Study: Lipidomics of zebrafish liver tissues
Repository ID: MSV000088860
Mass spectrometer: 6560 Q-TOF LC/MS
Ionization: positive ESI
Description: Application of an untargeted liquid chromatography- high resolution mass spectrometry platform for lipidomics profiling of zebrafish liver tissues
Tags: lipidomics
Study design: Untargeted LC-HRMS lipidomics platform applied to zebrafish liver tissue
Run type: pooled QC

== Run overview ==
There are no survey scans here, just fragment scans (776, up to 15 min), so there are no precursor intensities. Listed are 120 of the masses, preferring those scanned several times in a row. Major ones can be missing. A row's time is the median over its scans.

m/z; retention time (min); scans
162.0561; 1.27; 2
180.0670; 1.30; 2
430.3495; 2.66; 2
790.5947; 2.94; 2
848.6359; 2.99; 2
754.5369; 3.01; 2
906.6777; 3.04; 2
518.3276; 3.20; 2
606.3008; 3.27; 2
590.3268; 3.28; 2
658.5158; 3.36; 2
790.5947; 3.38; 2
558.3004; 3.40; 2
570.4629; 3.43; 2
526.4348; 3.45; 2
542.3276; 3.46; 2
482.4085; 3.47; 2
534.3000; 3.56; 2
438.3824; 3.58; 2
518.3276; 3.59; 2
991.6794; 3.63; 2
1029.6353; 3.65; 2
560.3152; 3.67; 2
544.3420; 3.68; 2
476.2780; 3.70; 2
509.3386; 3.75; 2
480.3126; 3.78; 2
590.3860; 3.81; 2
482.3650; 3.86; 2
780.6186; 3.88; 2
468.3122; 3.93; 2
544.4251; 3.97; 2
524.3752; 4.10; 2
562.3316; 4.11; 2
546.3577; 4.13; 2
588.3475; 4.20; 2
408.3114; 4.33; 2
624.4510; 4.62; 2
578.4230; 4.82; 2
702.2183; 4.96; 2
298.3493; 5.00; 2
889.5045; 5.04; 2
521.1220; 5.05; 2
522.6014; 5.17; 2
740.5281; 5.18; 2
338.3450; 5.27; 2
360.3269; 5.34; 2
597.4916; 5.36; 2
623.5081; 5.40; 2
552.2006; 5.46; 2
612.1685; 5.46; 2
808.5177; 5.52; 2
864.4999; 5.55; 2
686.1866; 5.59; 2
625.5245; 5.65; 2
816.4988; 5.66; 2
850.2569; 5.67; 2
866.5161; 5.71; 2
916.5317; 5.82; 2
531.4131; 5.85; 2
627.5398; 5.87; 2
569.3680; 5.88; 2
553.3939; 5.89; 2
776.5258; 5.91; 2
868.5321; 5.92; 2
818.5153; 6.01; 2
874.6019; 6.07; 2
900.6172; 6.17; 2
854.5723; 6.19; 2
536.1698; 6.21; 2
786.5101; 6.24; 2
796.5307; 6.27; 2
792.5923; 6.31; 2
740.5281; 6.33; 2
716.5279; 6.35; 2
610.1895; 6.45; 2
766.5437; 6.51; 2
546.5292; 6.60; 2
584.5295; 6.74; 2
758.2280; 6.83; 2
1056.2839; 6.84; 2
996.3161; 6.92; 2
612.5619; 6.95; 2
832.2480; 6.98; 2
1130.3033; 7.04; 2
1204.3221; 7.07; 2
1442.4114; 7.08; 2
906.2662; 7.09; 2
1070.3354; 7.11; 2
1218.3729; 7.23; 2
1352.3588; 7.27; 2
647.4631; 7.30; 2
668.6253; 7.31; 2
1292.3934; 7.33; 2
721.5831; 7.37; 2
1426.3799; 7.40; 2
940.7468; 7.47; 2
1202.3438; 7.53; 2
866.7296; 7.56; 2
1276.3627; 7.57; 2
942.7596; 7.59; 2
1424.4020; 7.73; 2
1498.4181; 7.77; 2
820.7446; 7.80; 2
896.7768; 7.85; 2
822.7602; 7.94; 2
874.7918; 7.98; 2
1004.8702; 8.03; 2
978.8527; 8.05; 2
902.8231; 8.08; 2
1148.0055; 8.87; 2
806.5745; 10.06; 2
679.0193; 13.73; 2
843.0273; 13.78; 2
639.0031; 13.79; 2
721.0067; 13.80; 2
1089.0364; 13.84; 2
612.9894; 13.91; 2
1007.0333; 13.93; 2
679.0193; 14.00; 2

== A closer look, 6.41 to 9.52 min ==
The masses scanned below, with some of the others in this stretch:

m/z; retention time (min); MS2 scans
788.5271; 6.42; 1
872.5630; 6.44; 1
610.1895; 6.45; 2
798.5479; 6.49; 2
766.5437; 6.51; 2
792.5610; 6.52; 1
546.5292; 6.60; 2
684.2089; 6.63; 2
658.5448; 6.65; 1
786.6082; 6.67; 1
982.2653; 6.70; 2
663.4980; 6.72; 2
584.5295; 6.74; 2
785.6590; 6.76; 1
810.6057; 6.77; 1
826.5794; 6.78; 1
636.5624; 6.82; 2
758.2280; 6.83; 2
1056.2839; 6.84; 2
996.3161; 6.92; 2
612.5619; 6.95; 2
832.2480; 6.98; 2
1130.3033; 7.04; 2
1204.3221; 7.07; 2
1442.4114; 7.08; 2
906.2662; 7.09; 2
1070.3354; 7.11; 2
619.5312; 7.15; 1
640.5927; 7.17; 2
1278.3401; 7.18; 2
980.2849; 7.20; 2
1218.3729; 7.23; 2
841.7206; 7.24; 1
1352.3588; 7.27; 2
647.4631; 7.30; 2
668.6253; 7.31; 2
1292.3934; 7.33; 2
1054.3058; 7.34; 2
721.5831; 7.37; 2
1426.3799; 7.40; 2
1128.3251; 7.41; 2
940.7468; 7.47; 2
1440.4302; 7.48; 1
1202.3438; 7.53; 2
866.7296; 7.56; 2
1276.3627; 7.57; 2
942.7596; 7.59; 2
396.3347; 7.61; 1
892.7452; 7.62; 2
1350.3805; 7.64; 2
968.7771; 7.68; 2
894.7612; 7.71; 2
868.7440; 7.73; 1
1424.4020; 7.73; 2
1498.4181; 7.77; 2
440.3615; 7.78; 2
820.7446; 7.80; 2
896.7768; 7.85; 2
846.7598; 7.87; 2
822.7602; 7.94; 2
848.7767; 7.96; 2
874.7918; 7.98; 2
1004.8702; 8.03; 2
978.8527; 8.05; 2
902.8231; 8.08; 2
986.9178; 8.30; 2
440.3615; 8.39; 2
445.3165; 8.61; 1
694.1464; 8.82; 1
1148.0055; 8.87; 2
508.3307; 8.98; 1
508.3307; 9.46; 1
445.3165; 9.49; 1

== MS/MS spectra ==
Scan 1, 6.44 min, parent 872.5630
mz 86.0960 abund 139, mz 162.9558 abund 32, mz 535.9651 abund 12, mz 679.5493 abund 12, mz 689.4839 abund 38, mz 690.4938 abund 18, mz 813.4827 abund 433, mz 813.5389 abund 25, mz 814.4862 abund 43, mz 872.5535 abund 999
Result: Losses from the precursor: C3H9N to 813.4827. Low-mass fragments fit 86.0960 C5H12N+. Often a marker: 86.0960 (leucine or isoleucine immonium); isomers are possible. No formula scored well. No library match.

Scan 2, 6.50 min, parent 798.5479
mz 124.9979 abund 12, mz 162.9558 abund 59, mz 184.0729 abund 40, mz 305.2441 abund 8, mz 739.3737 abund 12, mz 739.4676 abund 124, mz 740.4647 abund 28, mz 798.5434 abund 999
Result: Likely the lipid PC 34:1 (C42H82NO8P, [M+K]+). Estimated probability 0.74.
Annotated peaks:
  162.9558 C2H5KO4P+
  739.4676 C39H73KO8P+
  740.4647 C38H72KNO8P+
  798.5434 C42H82KNO8P+ precursor

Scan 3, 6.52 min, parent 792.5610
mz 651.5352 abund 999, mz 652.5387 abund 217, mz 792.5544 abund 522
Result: Best ion formula, uncertain: C45H79NO8P+. Estimated probability 0.89. Likely class: Glycerophospholipids.
Annotated peaks:
  651.5352 C43H71O4+
  792.5544 C45H79NO8P+ precursor

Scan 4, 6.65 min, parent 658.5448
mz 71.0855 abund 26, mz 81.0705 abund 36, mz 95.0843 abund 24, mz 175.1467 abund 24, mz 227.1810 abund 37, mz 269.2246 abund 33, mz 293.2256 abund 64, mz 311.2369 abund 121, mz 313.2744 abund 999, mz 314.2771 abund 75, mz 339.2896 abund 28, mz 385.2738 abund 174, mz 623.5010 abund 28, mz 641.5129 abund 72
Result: [M+NH4]+ of C41H68O5. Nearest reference: DG 16:0_22:6; the fit is partial. Chain lengths come from the fragments; sn-positions and double-bond positions are open. Class: diacylglycerol.
Annotated peaks:
  293.2256 C22H29+
  311.2369 C22H31O+
  313.2744 C19H37O3+
  385.2738 C25H37O3+
  623.5010 C41H67O4+
  641.5129 C41H69O5+

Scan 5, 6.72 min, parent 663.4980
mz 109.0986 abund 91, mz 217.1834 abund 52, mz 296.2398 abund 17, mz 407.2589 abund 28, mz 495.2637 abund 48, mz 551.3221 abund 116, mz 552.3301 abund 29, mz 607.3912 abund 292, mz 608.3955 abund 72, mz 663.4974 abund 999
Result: Comes out with scan 4, and together they fit one molecule, C41H68O5, as [M+NH4]+ there and [M+Na]+ here. That would make the ion C41H68NaO5+.

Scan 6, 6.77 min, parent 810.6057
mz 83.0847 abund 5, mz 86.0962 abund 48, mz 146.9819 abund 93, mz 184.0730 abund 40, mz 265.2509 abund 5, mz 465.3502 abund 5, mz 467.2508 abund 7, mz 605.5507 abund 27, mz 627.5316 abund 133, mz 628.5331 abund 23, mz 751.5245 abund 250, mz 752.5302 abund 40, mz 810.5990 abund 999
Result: Ion formula C44H86NNaO8P+; adduct and structure open. A better scan would help confirm this. Estimated probability 0.92.
Annotated peaks:
  86.0962 C5H12N+
  146.9819 C2H5NaO4P+
  751.5245 C41H77NaO8P+
  810.5990 C44H86NNaO8P+ precursor

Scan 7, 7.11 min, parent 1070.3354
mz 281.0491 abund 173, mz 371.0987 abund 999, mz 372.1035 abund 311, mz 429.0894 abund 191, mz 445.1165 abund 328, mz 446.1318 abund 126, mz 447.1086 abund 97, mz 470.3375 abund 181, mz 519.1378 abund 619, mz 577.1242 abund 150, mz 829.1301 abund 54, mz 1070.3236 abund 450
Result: Reads as siloxane background ion. A better scan would help confirm this. Estimated probability 0.93.

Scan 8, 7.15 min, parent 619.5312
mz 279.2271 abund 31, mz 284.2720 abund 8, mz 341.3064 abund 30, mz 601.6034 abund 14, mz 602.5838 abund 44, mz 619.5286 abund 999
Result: Best ion formula, uncertain: C37H72NaO5+. This ion alone may not settle the call.

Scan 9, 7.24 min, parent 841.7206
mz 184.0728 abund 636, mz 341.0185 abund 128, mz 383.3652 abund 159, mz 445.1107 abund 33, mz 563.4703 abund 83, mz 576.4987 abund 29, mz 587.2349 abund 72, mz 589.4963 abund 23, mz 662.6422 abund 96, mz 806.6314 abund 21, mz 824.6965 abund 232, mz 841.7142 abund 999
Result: Lipid: SM 44:2;O2 (C49H97N2O6P, [M+H]+). Sum composition; the individual chains are not resolved.
Annotated peaks:
  184.0728 C5H15NO4P+
  383.3652 C28H47+
  662.6422 C43H84NO3+
  841.7142 C49H98N2O6P+ precursor

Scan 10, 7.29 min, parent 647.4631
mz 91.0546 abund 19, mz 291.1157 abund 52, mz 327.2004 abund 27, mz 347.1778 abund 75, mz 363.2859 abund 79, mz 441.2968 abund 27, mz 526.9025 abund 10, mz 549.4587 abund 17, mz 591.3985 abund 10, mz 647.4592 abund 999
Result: Best ion formula, uncertain: C42H64O3P+. This spectrum alone may not be enough to confirm it. Estimated probability 0.61.
Annotated peaks:
  91.0546 C7H7+
  591.3985 C38H56O3P+
  647.4592 C42H64O3P+ precursor

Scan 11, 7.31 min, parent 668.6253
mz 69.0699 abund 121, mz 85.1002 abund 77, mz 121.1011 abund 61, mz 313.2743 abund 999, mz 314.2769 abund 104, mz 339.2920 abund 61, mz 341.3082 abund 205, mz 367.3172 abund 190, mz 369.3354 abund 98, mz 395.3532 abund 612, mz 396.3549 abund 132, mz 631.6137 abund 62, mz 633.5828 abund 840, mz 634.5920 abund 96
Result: Ion formula C41H82NO5+; adduct and structure open. Estimated probability 1.00. Likely class: Glycerolipids.
Annotated peaks:
  69.0699 C5H9+
  85.1002 C6H13+
  121.1011 C9H13+
  313.2743 C19H37O3+
  341.3082 C24H39N+•
  369.3354 C23H45O3+
  395.3532 C25H47O3+
  633.5828 C41H77O4+

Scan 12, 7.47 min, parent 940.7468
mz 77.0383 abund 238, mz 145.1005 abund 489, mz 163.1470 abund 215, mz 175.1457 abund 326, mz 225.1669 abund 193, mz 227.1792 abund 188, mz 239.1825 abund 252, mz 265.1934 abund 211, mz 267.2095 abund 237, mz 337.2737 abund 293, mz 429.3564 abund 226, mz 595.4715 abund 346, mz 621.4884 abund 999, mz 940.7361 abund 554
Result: triacylglycerol; TG 58:12; C61H94O6; [M+NH4]+. Sum composition; the individual chains are not resolved.
Annotated peaks:
  77.0383 C6H5+
  145.1005 C11H13+
  163.1470 C12H19+
  227.1792 C17H23+
  265.1934 C20H25+
  267.2095 C20H27+
  337.2737 C21H37O3+
  429.3564 C25H49O5+
  595.4715 C39H63O4+
  621.4884 C41H65O4+
  940.7361 C61H98NO6+ precursor

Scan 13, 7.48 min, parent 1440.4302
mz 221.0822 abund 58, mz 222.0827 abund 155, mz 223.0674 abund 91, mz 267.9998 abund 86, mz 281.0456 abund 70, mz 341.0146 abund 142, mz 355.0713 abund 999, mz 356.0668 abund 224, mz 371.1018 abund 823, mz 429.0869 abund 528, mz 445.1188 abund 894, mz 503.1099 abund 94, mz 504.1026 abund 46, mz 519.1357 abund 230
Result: Reads as siloxane background ion. Estimated probability 0.95.

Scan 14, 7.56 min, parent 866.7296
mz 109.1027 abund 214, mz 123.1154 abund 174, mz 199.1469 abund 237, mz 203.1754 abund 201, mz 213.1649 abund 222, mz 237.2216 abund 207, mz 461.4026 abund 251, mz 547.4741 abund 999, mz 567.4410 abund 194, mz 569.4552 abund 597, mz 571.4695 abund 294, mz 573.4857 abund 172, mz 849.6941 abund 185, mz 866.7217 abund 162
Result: Ion formula C55H96NO6+; adduct and structure open. Estimated probability 0.99. Likely class: Glycerolipids.
Annotated peaks:
  199.1469 C15H19+
  237.2216 C16H29O+
  461.4026 C33H51N+•
  567.4410 C37H59O4+
  569.4552 C37H61O4+
  571.4695 C37H63O4+
  573.4857 C37H65O4+
  849.6941 C55H93O6+
  866.7217 C55H96NO6+ precursor

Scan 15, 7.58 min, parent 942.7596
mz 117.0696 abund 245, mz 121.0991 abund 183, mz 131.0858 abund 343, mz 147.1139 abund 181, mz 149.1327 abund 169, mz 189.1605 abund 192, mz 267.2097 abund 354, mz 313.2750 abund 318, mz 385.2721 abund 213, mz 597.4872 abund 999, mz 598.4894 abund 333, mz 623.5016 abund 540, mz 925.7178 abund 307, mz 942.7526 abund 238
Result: C61H100NO6+; most likely C61H96O6 as [M+NH4]+. No structure assigned. Estimated probability 0.95. Likely class: Glycerolipids.
Annotated peaks:
  117.0696 C9H9+
  131.0858 C10H11+
  149.1327 C11H17+
  267.2097 C20H27+
  313.2750 C19H37O3+
  385.2721 C25H37O3+
  597.4872 C39H65O4+
  623.5016 C41H67O4+
  942.7526 C61H100NO6+ precursor

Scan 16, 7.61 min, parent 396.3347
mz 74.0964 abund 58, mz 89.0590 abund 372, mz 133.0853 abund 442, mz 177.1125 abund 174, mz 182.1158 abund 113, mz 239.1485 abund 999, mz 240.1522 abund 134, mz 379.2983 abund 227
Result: C20H46NO6+; most likely C20H42O6 as [M+NH4]+. No structure assigned. Estimated probability 0.97. Likely class: Organooxygen compounds.
Candidates for C20H42O6 [M+NH4]+, with the chance of each:
  2-[2-[2-[2-(2-decoxyethoxy)ethoxy]ethoxy]ethoxy]ethanol, CCCCCCCCCCOCCOCCOCCOCCOCCO: 0.55
  CCCCC(C)CCCCOCCOCCOCCOCCOCCO: 0.06
  CCCCCC(CCC)COCCOCCOCCOCCOCCO: 0.04
  not listed: 0.35
Annotated peaks:
  89.0590 C4H9O2+
  133.0853 C6H13O3+
  177.1125 C8H17O4+
  239.1485 C10H23O6+

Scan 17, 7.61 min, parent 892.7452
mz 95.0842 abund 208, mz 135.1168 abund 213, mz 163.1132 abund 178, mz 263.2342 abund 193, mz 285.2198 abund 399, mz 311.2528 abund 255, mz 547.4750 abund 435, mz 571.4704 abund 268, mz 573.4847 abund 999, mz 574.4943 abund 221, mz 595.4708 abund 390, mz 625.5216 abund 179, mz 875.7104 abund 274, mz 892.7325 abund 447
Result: Ion formula C57H98NO6+; adduct and structure open. Estimated probability 1.00. Likely class: Glycerolipids.
Annotated peaks:
  135.1168 C10H15+
  285.2198 C20H29O+
  547.4750 C38H61NO+•
  571.4704 C37H63O4+
  573.4847 C37H65O4+
  574.4943 C37H66O4+•
  595.4708 C39H63O4+
  625.5216 C41H69O4+
  875.7104 C57H95O6+
  892.7325 C57H98NO6+ precursor

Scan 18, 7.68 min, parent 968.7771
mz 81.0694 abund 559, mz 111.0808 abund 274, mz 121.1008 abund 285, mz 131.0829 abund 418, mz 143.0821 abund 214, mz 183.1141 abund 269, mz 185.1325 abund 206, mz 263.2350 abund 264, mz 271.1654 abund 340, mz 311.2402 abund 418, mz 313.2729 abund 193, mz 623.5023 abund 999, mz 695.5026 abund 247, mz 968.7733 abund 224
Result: Level 3: TG 60:12 | C63H98O6 | [M+NH4]+. Only the total of carbons and double bonds is known.
Annotated peaks:
  81.0694 C6H9+
  111.0808 C7H11O+
  121.1008 C9H13+
  185.1325 C14H17+
  313.2729 C19H37O3+
  623.5023 C41H67O4+
  695.5026 C47H67O4+
  968.7733 C63H102NO6+ precursor

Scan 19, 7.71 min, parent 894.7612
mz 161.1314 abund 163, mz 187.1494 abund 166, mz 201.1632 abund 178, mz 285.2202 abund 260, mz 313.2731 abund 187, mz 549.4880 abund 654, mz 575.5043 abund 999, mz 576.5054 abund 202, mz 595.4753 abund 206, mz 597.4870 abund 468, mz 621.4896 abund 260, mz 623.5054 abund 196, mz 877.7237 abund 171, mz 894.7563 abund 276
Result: Level 3: TG 54:7 | C57H96O6 | [M+NH4]+.
Annotated peaks:
  161.1314 C12H17+
  201.1632 C15H21+
  285.2202 C20H29O+
  313.2731 C19H37O3+
  549.4880 C35H65O4+
  575.5043 C37H67O4+
  597.4870 C39H65O4+
  621.4896 C41H65O4+
  623.5054 C41H67O4+
  877.7237 C57H97O6+
  894.7563 C57H100NO6+ precursor

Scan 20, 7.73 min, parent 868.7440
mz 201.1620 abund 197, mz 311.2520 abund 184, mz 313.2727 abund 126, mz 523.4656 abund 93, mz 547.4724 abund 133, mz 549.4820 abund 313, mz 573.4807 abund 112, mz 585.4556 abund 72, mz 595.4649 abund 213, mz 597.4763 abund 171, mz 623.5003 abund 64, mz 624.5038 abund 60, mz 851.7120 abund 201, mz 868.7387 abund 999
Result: Ion formula C55H98NO6+; adduct and structure open.

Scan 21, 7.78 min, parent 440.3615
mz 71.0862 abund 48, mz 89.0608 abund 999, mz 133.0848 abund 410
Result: Ion formula C22H50NO7+; adduct and structure open. A better scan would help confirm this.

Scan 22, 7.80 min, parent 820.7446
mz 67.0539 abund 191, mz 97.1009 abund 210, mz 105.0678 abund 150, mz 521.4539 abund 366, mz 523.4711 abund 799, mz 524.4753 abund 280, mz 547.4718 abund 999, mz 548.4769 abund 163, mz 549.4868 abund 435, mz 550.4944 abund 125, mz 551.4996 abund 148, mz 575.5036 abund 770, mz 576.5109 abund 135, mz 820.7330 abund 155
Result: [M+NH4]+ of TG 48:2, C51H94O6 (rule-based lipid annotation).
Annotated peaks:
  67.0539 C5H7+
  97.1009 C7H13+
  521.4539 C33H61O4+
  523.4711 C33H63O4+
  547.4718 C35H63O4+
  549.4868 C35H65O4+
  575.5036 C37H67O4+
  576.5109 C37H68O4+•
  820.7330 C51H98NO6+ precursor

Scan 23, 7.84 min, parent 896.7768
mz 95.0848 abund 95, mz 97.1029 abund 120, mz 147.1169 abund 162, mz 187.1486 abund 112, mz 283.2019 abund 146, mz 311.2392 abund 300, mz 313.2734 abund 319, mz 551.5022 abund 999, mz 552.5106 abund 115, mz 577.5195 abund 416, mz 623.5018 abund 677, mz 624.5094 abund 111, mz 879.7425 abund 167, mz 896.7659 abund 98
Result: Level 3: TG 54:6 | C57H98O6 | [M+NH4]+.
Annotated peaks:
  95.0848 C7H11+
  147.1169 C11H15+
  187.1486 C14H19+
  313.2734 C19H37O3+
  551.5022 C35H67O4+
  577.5195 C37H69O4+
  623.5018 C41H67O4+
  624.5094 C41H68O4+•
  879.7425 C57H99O6+
  896.7659 C57H102NO6+ precursor

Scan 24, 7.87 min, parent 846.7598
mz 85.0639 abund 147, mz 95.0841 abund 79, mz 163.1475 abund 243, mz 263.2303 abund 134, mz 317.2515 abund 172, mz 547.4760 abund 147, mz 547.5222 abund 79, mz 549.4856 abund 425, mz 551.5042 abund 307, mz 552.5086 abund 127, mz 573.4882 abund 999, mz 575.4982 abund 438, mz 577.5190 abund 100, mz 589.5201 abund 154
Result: [M+NH4]+ of TG 50:3, C53H96O6 (rule-based lipid annotation). Sum composition; the individual chains are not resolved.
Annotated peaks:
  85.0639 C5H9O+
  163.1475 C12H19+
  549.4856 C35H65O4+
  551.5042 C35H67O4+
  573.4882 C37H65O4+
  577.5190 C37H69O4+
  589.5201 C38H69O4+

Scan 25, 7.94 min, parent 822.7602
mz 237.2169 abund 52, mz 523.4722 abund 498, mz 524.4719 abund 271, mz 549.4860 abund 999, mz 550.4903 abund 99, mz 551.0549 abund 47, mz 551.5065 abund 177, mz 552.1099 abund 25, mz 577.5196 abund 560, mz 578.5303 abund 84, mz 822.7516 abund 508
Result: Lipid: TG 48:1 (C51H96O6, [M+NH4]+). Only the total of carbons and double bonds is known.
Annotated peaks:
  523.4722 C33H63O4+
  549.4860 C35H65O4+
  577.5196 C37H69O4+
  822.7516 C51H100NO6+ precursor

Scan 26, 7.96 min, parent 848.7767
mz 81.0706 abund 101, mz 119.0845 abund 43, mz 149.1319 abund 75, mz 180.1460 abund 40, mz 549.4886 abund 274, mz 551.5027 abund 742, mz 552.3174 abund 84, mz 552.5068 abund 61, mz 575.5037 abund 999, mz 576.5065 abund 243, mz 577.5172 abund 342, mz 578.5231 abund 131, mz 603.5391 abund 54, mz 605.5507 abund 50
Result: Level 3: TG 50:2 | C53H98O6 | [M+NH4]+. Only the total of carbons and double bonds is known.
Annotated peaks:
  81.0706 C6H9+
  119.0845 C9H11+
  149.1319 C11H17+
  549.4886 C35H65O4+
  551.5027 C35H67O4+
  575.5037 C37H67O4+
  577.5172 C37H69O4+
  605.5507 C39H73O4+

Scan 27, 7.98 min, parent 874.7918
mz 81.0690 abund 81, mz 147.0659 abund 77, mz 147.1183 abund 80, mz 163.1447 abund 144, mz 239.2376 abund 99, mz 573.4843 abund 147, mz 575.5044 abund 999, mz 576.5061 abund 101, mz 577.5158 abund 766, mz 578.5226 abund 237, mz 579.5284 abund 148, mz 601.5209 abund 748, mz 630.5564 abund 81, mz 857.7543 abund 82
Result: triacylglycerol; TG 52:3; C55H100O6; [M+NH4]+. Only the total of carbons and double bonds is known.
Annotated peaks:
  81.0690 C6H9+
  147.0659 C6H11O4+
  239.2376 C16H31O+
  573.4843 C37H65O4+
  575.5044 C37H67O4+
  577.5158 C37H69O4+
  601.5209 C39H69O4+
  857.7543 C55H101O6+

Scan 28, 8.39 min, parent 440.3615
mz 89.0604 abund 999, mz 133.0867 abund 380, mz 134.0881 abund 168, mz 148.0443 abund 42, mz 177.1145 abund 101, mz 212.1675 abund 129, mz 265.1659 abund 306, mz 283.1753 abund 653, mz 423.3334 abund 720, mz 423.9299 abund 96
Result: Tentatively CCCCCCCCCCOCCOCCOCCOCCOCCOCCO or a related isomer (C22H46O7, [M+NH4]+). Estimated probability 0.50. Likely class: Organooxygen compounds.
Candidates for C22H46O7 [M+NH4]+, with the chance of each:
  CCCCCCCCCCOCCOCCOCCOCCOCCOCCO: 0.42
  CCCCCCCCC(C)OCCOCCOCCOCCOCCOCCO (in silico): 0.05
  CCCCCC(CCC)COCCOCCOCCOCCOCCOCCO: 0.05
  not listed: 0.48
Annotated peaks:
  89.0604 C4H9O2+
  133.0867 C6H13O3+
  177.1145 C11H15NO+•
  283.1753 C12H27O7+
  423.3334 C22H47O7+

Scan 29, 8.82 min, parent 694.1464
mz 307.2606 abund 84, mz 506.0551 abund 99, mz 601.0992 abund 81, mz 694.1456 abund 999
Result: Best ion formula, uncertain: C36H31N3O6P3+. A better scan would help confirm this.

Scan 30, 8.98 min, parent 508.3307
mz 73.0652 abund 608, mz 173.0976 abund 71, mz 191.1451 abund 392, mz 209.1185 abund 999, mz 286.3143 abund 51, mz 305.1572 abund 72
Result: Ion formula C28H46NO7+; adduct and structure open. A better scan would help confirm this.

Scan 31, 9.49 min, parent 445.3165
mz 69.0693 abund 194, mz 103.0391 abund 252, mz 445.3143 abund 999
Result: C22H46NaO7+; most likely C22H46O7 as [M+Na]+. No structure assigned. This ion alone may not settle the call. Estimated probability 0.79.
Annotated peaks:
  69.0693 C5H9+
  103.0391 C4H7O3+
  445.3143 C22H46NaO7+ precursor

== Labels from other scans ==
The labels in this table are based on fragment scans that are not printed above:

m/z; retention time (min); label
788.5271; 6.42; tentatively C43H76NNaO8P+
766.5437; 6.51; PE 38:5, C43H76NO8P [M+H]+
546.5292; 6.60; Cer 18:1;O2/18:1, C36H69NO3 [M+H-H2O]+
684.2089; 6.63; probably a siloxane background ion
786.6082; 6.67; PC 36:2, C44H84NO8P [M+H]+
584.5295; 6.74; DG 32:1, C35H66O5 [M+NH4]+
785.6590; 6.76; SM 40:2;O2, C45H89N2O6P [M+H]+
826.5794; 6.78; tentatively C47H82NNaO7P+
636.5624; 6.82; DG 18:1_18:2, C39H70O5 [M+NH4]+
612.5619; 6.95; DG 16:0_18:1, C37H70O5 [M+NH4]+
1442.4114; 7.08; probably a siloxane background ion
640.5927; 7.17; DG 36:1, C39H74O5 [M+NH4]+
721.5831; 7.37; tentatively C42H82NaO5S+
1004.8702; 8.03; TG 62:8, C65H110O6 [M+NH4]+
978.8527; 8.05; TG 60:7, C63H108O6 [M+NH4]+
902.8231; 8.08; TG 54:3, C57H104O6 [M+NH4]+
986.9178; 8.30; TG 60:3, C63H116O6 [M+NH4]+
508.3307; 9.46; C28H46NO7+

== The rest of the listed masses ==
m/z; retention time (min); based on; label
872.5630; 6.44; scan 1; unknown
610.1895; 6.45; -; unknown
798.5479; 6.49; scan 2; likely PC 34:1, C42H82NO8P [M+K]+
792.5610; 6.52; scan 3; tentatively C45H79NO8P+
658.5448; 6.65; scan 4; tentatively DG 16:0_22:6 or an isomer, C41H68O5 [M+NH4]+
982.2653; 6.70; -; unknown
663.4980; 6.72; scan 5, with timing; probably [M+Na]+ of the molecule that gives 658.5448 (tentatively DG 16:0_22:6 or an isomer)
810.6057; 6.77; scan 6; probably C44H86NNaO8P+
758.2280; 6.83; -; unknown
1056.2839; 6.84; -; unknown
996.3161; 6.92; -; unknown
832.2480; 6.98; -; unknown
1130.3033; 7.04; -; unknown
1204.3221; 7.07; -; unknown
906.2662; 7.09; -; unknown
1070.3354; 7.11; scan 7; probably a siloxane background ion
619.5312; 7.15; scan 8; tentatively C37H72NaO5+
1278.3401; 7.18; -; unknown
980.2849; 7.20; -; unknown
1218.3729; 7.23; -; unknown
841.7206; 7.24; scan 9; SM 44:2;O2, C49H97N2O6P [M+H]+
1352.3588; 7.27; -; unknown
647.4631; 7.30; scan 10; tentatively C42H64O3P+
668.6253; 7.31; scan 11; C41H82NO5+
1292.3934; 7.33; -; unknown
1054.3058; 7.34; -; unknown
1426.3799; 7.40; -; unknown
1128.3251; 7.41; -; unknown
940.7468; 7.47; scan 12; TG 58:12, C61H94O6 [M+NH4]+
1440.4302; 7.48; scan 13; probably a siloxane background ion
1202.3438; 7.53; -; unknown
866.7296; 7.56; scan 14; C55H96NO6+
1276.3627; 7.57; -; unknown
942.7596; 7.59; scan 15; probably C61H96O6 [M+NH4]+
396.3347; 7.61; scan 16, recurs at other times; probably C20H42O6 [M+NH4]+ (perhaps background, or a peak's tail)
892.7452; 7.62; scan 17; C57H98NO6+
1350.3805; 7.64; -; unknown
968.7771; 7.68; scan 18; TG 60:12, C63H98O6 [M+NH4]+
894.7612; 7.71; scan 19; TG 54:7, C57H96O6 [M+NH4]+
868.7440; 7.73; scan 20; probably C55H98NO6+
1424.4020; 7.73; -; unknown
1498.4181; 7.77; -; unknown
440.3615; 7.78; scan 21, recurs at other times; probably C22H50NO7+ (perhaps background, or a peak's tail)
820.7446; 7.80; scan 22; TG 48:2, C51H94O6 [M+NH4]+
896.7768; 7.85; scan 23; TG 54:6, C57H98O6 [M+NH4]+
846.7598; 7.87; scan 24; TG 50:3, C53H96O6 [M+NH4]+
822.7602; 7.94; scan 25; TG 48:1, C51H96O6 [M+NH4]+
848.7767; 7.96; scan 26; TG 50:2, C53H98O6 [M+NH4]+
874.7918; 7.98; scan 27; TG 52:3, C55H100O6 [M+NH4]+
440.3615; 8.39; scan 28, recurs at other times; tentatively CCCCCCCCCCOCCOCCOCCOCCOCCOCCO or an isomer, C22H46O7 [M+NH4]+, usually a lab contaminant (perhaps background, or a peak's tail)
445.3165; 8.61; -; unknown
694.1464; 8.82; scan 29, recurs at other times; tentatively C36H31N3O6P3+ (perhaps background, or a peak's tail)
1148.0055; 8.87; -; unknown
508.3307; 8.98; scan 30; probably C28H46NO7+
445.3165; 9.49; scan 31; probably C22H46O7 [M+Na]+

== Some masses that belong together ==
- At 6.65 min, 2 masses probably come from one molecule, tentatively DG 16:0_22:6 or an isomer (C41H68O5): 658.5448 [M+NH4]+ and 663.4980 [M+Na]+.